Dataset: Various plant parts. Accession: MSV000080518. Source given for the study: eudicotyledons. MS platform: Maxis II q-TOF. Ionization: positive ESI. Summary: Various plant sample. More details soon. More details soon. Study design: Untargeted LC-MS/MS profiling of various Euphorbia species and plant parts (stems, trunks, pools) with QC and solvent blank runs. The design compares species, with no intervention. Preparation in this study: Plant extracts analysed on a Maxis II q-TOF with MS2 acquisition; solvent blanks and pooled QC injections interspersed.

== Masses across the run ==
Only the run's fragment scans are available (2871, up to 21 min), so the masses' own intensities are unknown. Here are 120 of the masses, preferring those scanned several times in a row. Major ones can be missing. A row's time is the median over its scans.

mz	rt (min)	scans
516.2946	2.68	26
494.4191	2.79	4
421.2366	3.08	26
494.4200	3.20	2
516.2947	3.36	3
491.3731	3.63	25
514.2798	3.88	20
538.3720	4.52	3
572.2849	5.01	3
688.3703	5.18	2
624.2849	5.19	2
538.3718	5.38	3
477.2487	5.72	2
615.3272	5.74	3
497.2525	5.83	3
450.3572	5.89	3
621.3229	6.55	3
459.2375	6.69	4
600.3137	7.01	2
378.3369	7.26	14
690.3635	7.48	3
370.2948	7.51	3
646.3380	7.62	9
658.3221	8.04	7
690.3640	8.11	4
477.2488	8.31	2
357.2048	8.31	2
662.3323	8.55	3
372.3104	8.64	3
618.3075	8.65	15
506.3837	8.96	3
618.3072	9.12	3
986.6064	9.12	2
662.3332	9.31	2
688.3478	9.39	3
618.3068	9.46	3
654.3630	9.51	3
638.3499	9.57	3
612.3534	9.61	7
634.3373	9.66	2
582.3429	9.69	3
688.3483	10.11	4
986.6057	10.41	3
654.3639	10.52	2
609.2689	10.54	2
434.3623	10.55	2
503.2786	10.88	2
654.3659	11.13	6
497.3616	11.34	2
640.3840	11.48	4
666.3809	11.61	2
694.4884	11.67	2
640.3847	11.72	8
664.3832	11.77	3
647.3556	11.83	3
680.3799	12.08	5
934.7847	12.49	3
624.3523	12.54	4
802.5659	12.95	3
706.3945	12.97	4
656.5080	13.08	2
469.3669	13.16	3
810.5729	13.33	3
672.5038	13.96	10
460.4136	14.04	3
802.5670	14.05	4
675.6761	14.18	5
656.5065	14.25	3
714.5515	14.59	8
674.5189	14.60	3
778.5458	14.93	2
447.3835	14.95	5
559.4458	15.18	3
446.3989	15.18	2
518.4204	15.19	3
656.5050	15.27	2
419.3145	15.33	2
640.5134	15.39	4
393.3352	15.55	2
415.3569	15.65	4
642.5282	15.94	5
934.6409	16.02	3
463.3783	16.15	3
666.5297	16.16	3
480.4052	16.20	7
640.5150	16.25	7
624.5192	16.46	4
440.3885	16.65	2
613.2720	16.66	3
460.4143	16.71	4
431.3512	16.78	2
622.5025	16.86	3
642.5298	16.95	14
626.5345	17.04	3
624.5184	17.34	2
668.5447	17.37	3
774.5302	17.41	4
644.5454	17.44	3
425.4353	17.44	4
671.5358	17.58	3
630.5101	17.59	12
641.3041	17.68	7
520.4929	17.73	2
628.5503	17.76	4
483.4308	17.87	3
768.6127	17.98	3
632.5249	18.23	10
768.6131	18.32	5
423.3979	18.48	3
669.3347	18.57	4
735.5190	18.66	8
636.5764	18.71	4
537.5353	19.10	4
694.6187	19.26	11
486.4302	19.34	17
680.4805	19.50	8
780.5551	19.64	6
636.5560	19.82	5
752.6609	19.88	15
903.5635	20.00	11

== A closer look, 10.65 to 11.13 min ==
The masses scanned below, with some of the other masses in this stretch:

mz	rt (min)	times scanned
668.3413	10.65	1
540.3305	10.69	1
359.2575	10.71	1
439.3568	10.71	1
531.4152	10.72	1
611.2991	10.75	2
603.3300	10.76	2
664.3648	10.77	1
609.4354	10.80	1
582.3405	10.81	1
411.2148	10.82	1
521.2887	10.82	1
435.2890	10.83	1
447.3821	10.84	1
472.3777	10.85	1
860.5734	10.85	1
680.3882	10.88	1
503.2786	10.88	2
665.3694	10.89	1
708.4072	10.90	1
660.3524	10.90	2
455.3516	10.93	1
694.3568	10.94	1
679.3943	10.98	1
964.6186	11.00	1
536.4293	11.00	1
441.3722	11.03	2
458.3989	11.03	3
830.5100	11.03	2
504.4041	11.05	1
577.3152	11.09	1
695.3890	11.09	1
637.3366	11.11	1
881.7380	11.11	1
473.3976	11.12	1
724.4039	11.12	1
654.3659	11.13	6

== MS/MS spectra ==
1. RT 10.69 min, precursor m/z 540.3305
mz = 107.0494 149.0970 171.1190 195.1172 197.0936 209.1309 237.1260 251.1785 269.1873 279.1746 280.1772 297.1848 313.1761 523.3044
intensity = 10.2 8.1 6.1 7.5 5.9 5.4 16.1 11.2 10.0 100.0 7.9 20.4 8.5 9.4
C32H46NO6+; most likely C32H42O6 as [M+NH4]+. No structure assigned. Likely class: Prenol lipids.
Peaks:
- m/z 523.3044 C32H43O6+ loss of NH3
- m/z 297.1848 C20H25O2+
- m/z 279.1746 C20H23O+
- m/z 269.1873 C19H25O+
- m/z 251.1785 C19H23+
- m/z 237.1260 C17H17O+
- m/z 209.1309 C16H17+
- m/z 195.1172 C15H15+
- m/z 107.0494 C7H7O+

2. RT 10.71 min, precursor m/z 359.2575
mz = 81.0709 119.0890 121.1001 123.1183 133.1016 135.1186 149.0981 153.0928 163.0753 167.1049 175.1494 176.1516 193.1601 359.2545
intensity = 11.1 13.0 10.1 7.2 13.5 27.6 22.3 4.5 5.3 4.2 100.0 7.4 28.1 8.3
Best ion formula, uncertain: C23H35O3+. The call may need more than this one scan.

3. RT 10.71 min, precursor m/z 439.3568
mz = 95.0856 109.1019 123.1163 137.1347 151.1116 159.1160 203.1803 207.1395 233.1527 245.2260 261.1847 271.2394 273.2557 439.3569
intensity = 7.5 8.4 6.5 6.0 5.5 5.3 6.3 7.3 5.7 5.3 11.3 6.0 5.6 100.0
Composition C30H47O2+; not identified further.
Peaks:
- m/z 439.3569 C30H47O2+ (precursor)
- m/z 273.2557 C20H33+
- m/z 271.2394 C20H31+
- m/z 261.1847 C17H25O2+
- m/z 245.2260 C18H29+
- m/z 233.1527 C15H21O2+
- m/z 159.1160 C12H15+
- m/z 151.1116 C10H15O+
- m/z 123.1163 C9H15+
- m/z 95.0856 C7H11+

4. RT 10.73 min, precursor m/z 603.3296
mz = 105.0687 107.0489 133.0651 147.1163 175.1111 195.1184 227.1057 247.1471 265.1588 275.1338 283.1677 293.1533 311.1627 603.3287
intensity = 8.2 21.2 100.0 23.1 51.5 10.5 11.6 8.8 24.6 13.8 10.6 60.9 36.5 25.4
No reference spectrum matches. No confident formula. Fragments with one fitting formula: 147.1163 C11H15+.

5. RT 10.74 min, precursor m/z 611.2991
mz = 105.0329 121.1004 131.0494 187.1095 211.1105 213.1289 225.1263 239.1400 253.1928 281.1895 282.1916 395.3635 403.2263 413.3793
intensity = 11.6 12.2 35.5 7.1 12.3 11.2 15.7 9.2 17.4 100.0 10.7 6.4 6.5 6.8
C38H43O7+; most likely C38H42O7 as [M+H]+. No structure assigned. Likely class: Prenol lipids.
Peaks:
- m/z 403.2263 C27H31O3+
- m/z 281.1895 C20H25O+
- m/z 253.1928 C19H25+
- m/z 225.1263 C16H17O+
- m/z 211.1105 C15H15O+
- m/z 131.0494 C9H7O+
- m/z 105.0329 C7H5O+

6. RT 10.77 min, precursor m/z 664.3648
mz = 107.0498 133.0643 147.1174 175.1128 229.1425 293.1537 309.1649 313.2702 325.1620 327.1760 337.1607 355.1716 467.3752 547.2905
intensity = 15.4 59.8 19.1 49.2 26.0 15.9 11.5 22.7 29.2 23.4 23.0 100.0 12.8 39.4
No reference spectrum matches. No confident formula. Fragments with one fitting formula: 107.0498 C7H7O+.

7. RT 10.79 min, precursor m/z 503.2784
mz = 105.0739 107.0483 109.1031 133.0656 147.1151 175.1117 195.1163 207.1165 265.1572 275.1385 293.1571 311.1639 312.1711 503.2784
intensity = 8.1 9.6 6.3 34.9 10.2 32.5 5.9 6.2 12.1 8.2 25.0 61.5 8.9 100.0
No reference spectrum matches. No confident formula.

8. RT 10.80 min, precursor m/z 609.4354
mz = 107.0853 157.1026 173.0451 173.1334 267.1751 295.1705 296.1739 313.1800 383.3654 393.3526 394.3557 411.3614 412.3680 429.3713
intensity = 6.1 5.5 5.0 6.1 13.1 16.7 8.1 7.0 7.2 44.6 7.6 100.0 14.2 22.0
C35H61O8+; most likely C35H60O8 as [M+H]+. No structure assigned. Likely class: Steroids and steroid derivatives.
Peaks:
- m/z 429.3713 C29H49O2+
- m/z 412.3680 C29H48O+•
- m/z 411.3614 C29H47O+
- m/z 383.3654 C28H47+
- m/z 313.1800 C20H25O3+
- m/z 267.1751 C19H23O+
- m/z 107.0853 C8H11+

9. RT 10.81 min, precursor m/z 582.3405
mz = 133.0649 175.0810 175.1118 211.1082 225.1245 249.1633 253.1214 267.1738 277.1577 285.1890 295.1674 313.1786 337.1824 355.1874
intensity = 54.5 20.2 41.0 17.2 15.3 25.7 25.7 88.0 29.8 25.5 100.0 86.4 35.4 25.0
C34H48NO7+; most likely C34H44O7 as [M+NH4]+. No structure assigned. Likely class: Prenol lipids.
Peaks:
- m/z 355.1874 C22H27O4+
- m/z 313.1786 C20H25O3+
- m/z 295.1674 C20H23O2+
- m/z 277.1577 C20H21O+
- m/z 267.1738 C19H23O+
- m/z 253.1214 C17H17O2+
- m/z 249.1633 C19H21+
- m/z 175.1118 C12H15O+
- m/z 133.0649 C9H9O+

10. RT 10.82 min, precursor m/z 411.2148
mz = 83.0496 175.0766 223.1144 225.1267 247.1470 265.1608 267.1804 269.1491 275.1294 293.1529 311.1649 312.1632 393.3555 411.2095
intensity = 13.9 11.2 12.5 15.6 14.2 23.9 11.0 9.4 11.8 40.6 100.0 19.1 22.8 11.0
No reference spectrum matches. No confident formula. Fragments with one fitting formula: 83.0496 C5H7O+.

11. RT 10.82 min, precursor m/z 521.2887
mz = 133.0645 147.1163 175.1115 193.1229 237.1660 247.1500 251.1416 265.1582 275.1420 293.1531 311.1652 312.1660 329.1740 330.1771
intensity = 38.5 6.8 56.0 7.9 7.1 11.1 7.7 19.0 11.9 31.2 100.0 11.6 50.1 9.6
Best ion formula, uncertain: C32H41O6+.
Peaks:
- m/z 329.1740 C20H25O4+
- m/z 293.1531 C20H21O2+
- m/z 275.1420 C20H19O+
- m/z 265.1582 C19H21O+
- m/z 251.1416 C18H19O+
- m/z 175.1115 C12H15O+
- m/z 147.1163 C11H15+
- m/z 133.0645 C9H9O+
Ranked candidates:
- CC1=CC2C(O)(CC(CO)=CC3C4C(C)(COCC(C)C)C4(OC(=O)Cc4ccccc4)CC(C)C32O)C1=O as [M+H-H2O]+: 0.13
- CCc1cc2c(O)c(c1)COCc1cc(C(C)(C)C)cc(c1O)COCc1cc(CC)cc(c1O)COC2 as [M+H]+: 0.10
- COc1ccc(C(O)(c2ccc(OC)cc2)c2ccc(OC)c(CCCCCOC3CCCCO3)c2)cc1 as [M+H]+: 0.07
- CC(C)(C)c1cc2c(O)c(c1)COCc1cc(C(C)(C)C)cc(c1O)COCc1cccc(c1O)COC2 as [M+H]+: 0.06
- something else: 0.64

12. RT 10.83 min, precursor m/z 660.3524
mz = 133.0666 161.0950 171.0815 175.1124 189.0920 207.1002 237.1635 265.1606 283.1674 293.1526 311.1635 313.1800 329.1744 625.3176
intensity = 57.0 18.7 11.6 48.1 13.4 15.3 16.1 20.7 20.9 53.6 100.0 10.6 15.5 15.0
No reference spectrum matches. No confident formula.

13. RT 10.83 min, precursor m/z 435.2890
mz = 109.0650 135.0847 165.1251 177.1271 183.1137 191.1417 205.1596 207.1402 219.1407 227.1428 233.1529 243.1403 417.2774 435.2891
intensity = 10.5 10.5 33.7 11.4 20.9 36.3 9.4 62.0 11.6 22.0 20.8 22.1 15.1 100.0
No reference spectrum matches. No confident formula. Losses from the precursor: H2O to 417.2774. Fragments with one fitting formula: 109.0650 C7H9O+.

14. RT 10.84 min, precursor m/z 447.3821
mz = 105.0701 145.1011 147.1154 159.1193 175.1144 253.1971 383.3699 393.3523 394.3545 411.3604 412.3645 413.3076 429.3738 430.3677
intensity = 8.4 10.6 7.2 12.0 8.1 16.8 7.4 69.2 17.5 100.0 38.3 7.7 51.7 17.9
Best ion formula, uncertain: C29H51O3+. This scan alone may not settle the call.
Peaks:
- m/z 429.3738 C29H49O2+ loss of H2O
- m/z 411.3604 C29H47O+ loss of 2 H2O
- m/z 393.3523 C29H45+ loss of 3 H2O
- m/z 147.1154 C11H15+
- m/z 145.1011 C11H13+
- m/z 105.0701 C8H9+

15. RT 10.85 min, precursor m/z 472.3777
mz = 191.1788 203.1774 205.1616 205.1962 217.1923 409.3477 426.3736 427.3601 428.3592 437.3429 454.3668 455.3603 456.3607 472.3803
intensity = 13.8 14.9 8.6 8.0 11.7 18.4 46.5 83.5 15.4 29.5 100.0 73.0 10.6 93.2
Composition C30H50NO3+; not identified further.

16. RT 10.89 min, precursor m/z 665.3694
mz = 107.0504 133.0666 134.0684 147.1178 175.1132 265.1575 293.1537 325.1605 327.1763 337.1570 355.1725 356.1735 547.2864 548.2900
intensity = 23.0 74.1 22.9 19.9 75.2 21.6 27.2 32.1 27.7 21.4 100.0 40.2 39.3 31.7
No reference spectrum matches. No confident formula.

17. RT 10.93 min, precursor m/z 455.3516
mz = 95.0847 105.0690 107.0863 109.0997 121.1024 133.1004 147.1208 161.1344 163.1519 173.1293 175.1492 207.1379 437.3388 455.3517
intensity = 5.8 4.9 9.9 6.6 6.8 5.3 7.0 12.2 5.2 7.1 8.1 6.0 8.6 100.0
Composition C30H47O3+; not identified further. This scan alone may not settle the call.

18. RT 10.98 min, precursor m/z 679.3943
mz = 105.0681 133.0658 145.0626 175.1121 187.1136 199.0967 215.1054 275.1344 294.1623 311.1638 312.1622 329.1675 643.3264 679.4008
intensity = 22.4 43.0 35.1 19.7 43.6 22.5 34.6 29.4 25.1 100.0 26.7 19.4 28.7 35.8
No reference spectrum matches. No confident formula.

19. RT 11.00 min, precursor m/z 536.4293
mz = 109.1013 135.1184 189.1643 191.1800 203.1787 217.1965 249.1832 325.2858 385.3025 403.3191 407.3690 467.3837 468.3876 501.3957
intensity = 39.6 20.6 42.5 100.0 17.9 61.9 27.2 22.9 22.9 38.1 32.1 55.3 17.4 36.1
[M+NH4]+ of C32H54O5; a weak lead is Aglaiabbreviatin F, CC(=O)OC1CCC2(C)C(CCC3(C)C2CCC2C(C(C)(O)CC=CC(C)(C)OO)CCC23C)C1(C)C or something close to it. Likely class: Prenol lipids.
Peaks:
- m/z 403.3191 C26H43O3+
- m/z 249.1832 C16H25O2+
- m/z 203.1787 C15H23+
- m/z 191.1800 C14H23+
- m/z 189.1643 C14H21+
- m/z 109.1013 C8H13+
Ranked candidates for C32H54O5 [M+NH4]+:
- Aglaiabbreviatin F, CC(=O)OC1CCC2(C)C(CCC3(C)C2CCC2C(C(C)(O)CC=CC(C)(C)OO)CCC23C)C1(C)C: 0.33
- something else: 0.67

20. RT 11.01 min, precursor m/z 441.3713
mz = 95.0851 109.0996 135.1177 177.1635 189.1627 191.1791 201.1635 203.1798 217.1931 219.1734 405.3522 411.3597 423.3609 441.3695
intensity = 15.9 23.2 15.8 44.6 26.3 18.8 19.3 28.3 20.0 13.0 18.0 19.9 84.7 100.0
Composition C30H49O2+; not identified further. Likely class: Prenol lipids.
Peaks:
- m/z 441.3695 C30H49O2+ (precursor)
- m/z 423.3609 C30H47O+ loss of H2O
- m/z 411.3597 C29H47O+ loss of CH2O
- m/z 405.3522 C30H45+ loss of 2 H2O
- m/z 219.1734 C15H23O+
- m/z 217.1931 C16H25+
- m/z 203.1798 C15H23+
- m/z 201.1635 C15H21+
- m/z 191.1791 C14H23+
- m/z 189.1627 C14H21+
- m/z 177.1635 C13H21+
- m/z 95.0851 C7H11+

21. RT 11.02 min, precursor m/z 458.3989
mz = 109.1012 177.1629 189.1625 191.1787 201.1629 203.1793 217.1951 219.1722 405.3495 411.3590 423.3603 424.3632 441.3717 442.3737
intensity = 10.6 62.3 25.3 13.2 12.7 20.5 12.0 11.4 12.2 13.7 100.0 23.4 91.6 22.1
Composition C30H52NO2+; not identified further.
Peaks:
- m/z 441.3717 C30H49O2+ loss of NH3
- m/z 423.3603 C30H47O+ loss of H2O + NH3
- m/z 411.3590 C29H47O+ loss of CH5NO
- m/z 405.3495 C30H45+ loss of 2 H2O + NH3
- m/z 219.1722 C15H23O+
- m/z 217.1951 C16H25+
- m/z 203.1793 C15H23+
- m/z 201.1629 C15H21+
- m/z 191.1787 C14H23+
- m/z 189.1625 C14H21+
- m/z 177.1629 C13H21+
- m/z 109.1012 C8H13+

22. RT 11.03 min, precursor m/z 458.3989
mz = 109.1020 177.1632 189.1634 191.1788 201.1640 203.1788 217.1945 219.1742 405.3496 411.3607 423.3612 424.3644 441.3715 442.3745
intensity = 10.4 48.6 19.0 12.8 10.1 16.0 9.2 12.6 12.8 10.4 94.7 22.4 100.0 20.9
Composition C30H52NO2+; not identified further.
Peaks:
- m/z 441.3715 C30H49O2+ loss of NH3
- m/z 423.3612 C30H47O+ loss of H2O + NH3
- m/z 411.3607 C29H47O+ loss of CH5NO
- m/z 405.3496 C30H45+ loss of 2 H2O + NH3
- m/z 219.1742 C15H23O+
- m/z 217.1945 C16H25+
- m/z 203.1788 C15H23+
- m/z 201.1640 C15H21+
- m/z 191.1788 C14H23+
- m/z 189.1634 C14H21+
- m/z 177.1632 C13H21+

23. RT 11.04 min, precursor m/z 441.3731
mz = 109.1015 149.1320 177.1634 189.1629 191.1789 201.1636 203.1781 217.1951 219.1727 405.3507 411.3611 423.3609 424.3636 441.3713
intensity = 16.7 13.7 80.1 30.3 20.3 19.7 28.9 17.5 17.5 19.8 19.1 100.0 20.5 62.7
Composition C30H49O2+; not identified further.
Peaks:
- m/z 441.3713 C30H49O2+ (precursor)
- m/z 423.3609 C30H47O+ loss of H2O
- m/z 411.3611 C29H47O+ loss of CH2O
- m/z 405.3507 C30H45+ loss of 2 H2O
- m/z 219.1727 C15H23O+
- m/z 217.1951 C16H25+
- m/z 203.1781 C15H23+
- m/z 201.1636 C15H21+
- m/z 191.1789 C14H23+
- m/z 189.1629 C14H21+
- m/z 177.1634 C13H21+
- m/z 149.1320 C11H17+
- m/z 109.1015 C8H13+

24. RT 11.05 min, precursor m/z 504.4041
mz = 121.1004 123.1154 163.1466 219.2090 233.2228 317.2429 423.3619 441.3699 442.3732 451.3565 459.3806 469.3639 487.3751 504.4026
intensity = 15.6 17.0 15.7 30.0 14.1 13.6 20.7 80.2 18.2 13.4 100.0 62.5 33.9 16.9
Composition C31H54NO4+; not identified further.
Peaks:
- m/z 504.4026 C31H54NO4+ (precursor)
- m/z 487.3751 C31H51O4+ loss of NH3
- m/z 469.3639 C31H49O3+ loss of H2O + NH3
- m/z 459.3806 C30H51O3+ loss of CH3NO
- m/z 451.3565 C31H47O2+ loss of 2 H2O + NH3
- m/z 441.3699 C30H49O2+ loss of CH5NO2
- m/z 423.3619 C30H47O+
- m/z 219.2090 C16H27+
- m/z 163.1466 C12H19+
- m/z 123.1154 C9H15+

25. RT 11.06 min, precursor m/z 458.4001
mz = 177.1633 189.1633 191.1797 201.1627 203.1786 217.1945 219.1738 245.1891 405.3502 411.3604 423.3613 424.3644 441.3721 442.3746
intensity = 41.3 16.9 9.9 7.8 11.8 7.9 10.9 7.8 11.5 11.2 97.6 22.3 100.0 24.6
C30H52NO2+; most likely C30H48O2 as [M+NH4]+. No structure assigned.
Peaks:
- m/z 441.3721 C30H49O2+ loss of NH3
- m/z 423.3613 C30H47O+ loss of H2O + NH3
- m/z 411.3604 C29H47O+ loss of CH5NO
- m/z 405.3502 C30H45+ loss of 2 H2O + NH3
- m/z 245.1891 C17H25O+
- m/z 219.1738 C15H23O+
- m/z 217.1945 C16H25+
- m/z 203.1786 C15H23+
- m/z 201.1627 C15H21+
- m/z 191.1797 C14H23+
- m/z 189.1633 C14H21+
- m/z 177.1633 C13H21+

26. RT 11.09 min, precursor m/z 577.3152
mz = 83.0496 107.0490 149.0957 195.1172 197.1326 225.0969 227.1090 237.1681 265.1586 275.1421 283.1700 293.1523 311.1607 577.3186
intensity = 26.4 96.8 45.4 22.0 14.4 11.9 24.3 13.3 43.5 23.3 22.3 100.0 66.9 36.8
[M+H-H2O]+ of C35H46O8; a weak lead is CC=C(C)C(=O)OCC1(C)C2CC(C)C34C=C(C)C(OC(=O)C=CC=CC=CCCC)C3(O)C(O)C(CO)=CC(C4=O)C21 or something close to it. Likely class: Prenol lipids.
Peaks:
- m/z 577.3186 C35H45O7+ (precursor)
- m/z 293.1523 C20H21O2+
- m/z 283.1700 C19H23O2+
- m/z 275.1421 C20H19O+
- m/z 265.1586 C19H21O+
- m/z 237.1681 C11H25O5+
- m/z 225.0969 C8H17O7+
- m/z 197.1326 C15H17+
- m/z 195.1172 C15H15+
- m/z 149.0957 C10H13O+
- m/z 107.0490 C7H7O+
- m/z 83.0496 C5H7O+

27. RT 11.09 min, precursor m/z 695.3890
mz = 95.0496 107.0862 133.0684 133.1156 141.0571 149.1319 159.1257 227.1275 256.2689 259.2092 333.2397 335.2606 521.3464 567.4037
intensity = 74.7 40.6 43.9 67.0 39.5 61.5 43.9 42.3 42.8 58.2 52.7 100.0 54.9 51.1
Composition C39H55N2O9+; not identified further. This ion alone may not settle the call.
Peaks:
- m/z 567.4037 C36H55O5+
- m/z 521.3464 C30H49O7+
- m/z 335.2606 C24H33N+•
- m/z 333.2397 C21H33O3+
- m/z 227.1275 C12H19O4+
- m/z 149.1319 C11H17+
- m/z 141.0571 C10H7N+•
- m/z 95.0496 C6H7O+

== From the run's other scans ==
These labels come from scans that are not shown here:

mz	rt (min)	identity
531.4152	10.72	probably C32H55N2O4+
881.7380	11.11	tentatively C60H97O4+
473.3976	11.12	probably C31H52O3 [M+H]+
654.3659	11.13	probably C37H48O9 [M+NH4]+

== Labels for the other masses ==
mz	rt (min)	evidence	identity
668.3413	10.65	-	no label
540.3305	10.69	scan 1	probably C32H42O6 [M+NH4]+
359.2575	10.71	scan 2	tentatively C23H35O3+
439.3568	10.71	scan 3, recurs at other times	C30H47O2+ (perhaps background, or a peak's tail)
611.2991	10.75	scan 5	probably C38H42O7 [M+H]+
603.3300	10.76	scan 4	no label
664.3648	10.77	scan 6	no label
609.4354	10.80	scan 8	probably C35H60O8 [M+H]+
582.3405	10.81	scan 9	probably C34H44O7 [M+NH4]+
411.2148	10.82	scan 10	no label
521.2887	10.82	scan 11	tentatively C32H41O6+
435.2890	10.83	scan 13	no label
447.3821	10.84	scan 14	tentatively C29H51O3+
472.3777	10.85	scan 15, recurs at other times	probably C30H50NO3+ (perhaps background, or a peak's tail)
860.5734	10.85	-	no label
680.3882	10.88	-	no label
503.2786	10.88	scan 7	no label
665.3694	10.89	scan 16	no label
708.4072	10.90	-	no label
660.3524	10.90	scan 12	no label
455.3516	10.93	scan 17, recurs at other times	probably C30H47O3+ (perhaps background, or a peak's tail)
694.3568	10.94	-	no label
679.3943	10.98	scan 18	no label
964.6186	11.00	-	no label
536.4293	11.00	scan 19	tentatively Aglaiabbreviatin F or an isomer, C32H54O5 [M+NH4]+
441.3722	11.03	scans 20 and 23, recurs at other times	C30H49O2+ (perhaps background, or a peak's tail)
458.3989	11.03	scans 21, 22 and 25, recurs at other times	probably C30H48O2 [M+NH4]+ (perhaps background, or a peak's tail)
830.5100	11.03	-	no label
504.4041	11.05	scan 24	C31H54NO4+
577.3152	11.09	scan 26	tentatively CC=C(C)C(=O)OCC1(C)C2CC(C)C34C=C(C)C(OC(=O)C=CC=CC=CCCC)C3(O)C(O)C(CO)=CC(C4=O)C21 or an isomer, C35H46O8 [M+H-H2O]+
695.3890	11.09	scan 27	probably C39H55N2O9+
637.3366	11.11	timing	probably [M+H]+ of the molecule that gives 654.3659 (C37H48O9)
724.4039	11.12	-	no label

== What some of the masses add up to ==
- At 11.13 min, 2 masses probably come from one molecule, C37H48O9: 654.3659 [M+NH4]+ and 637.3366 [M+H]+.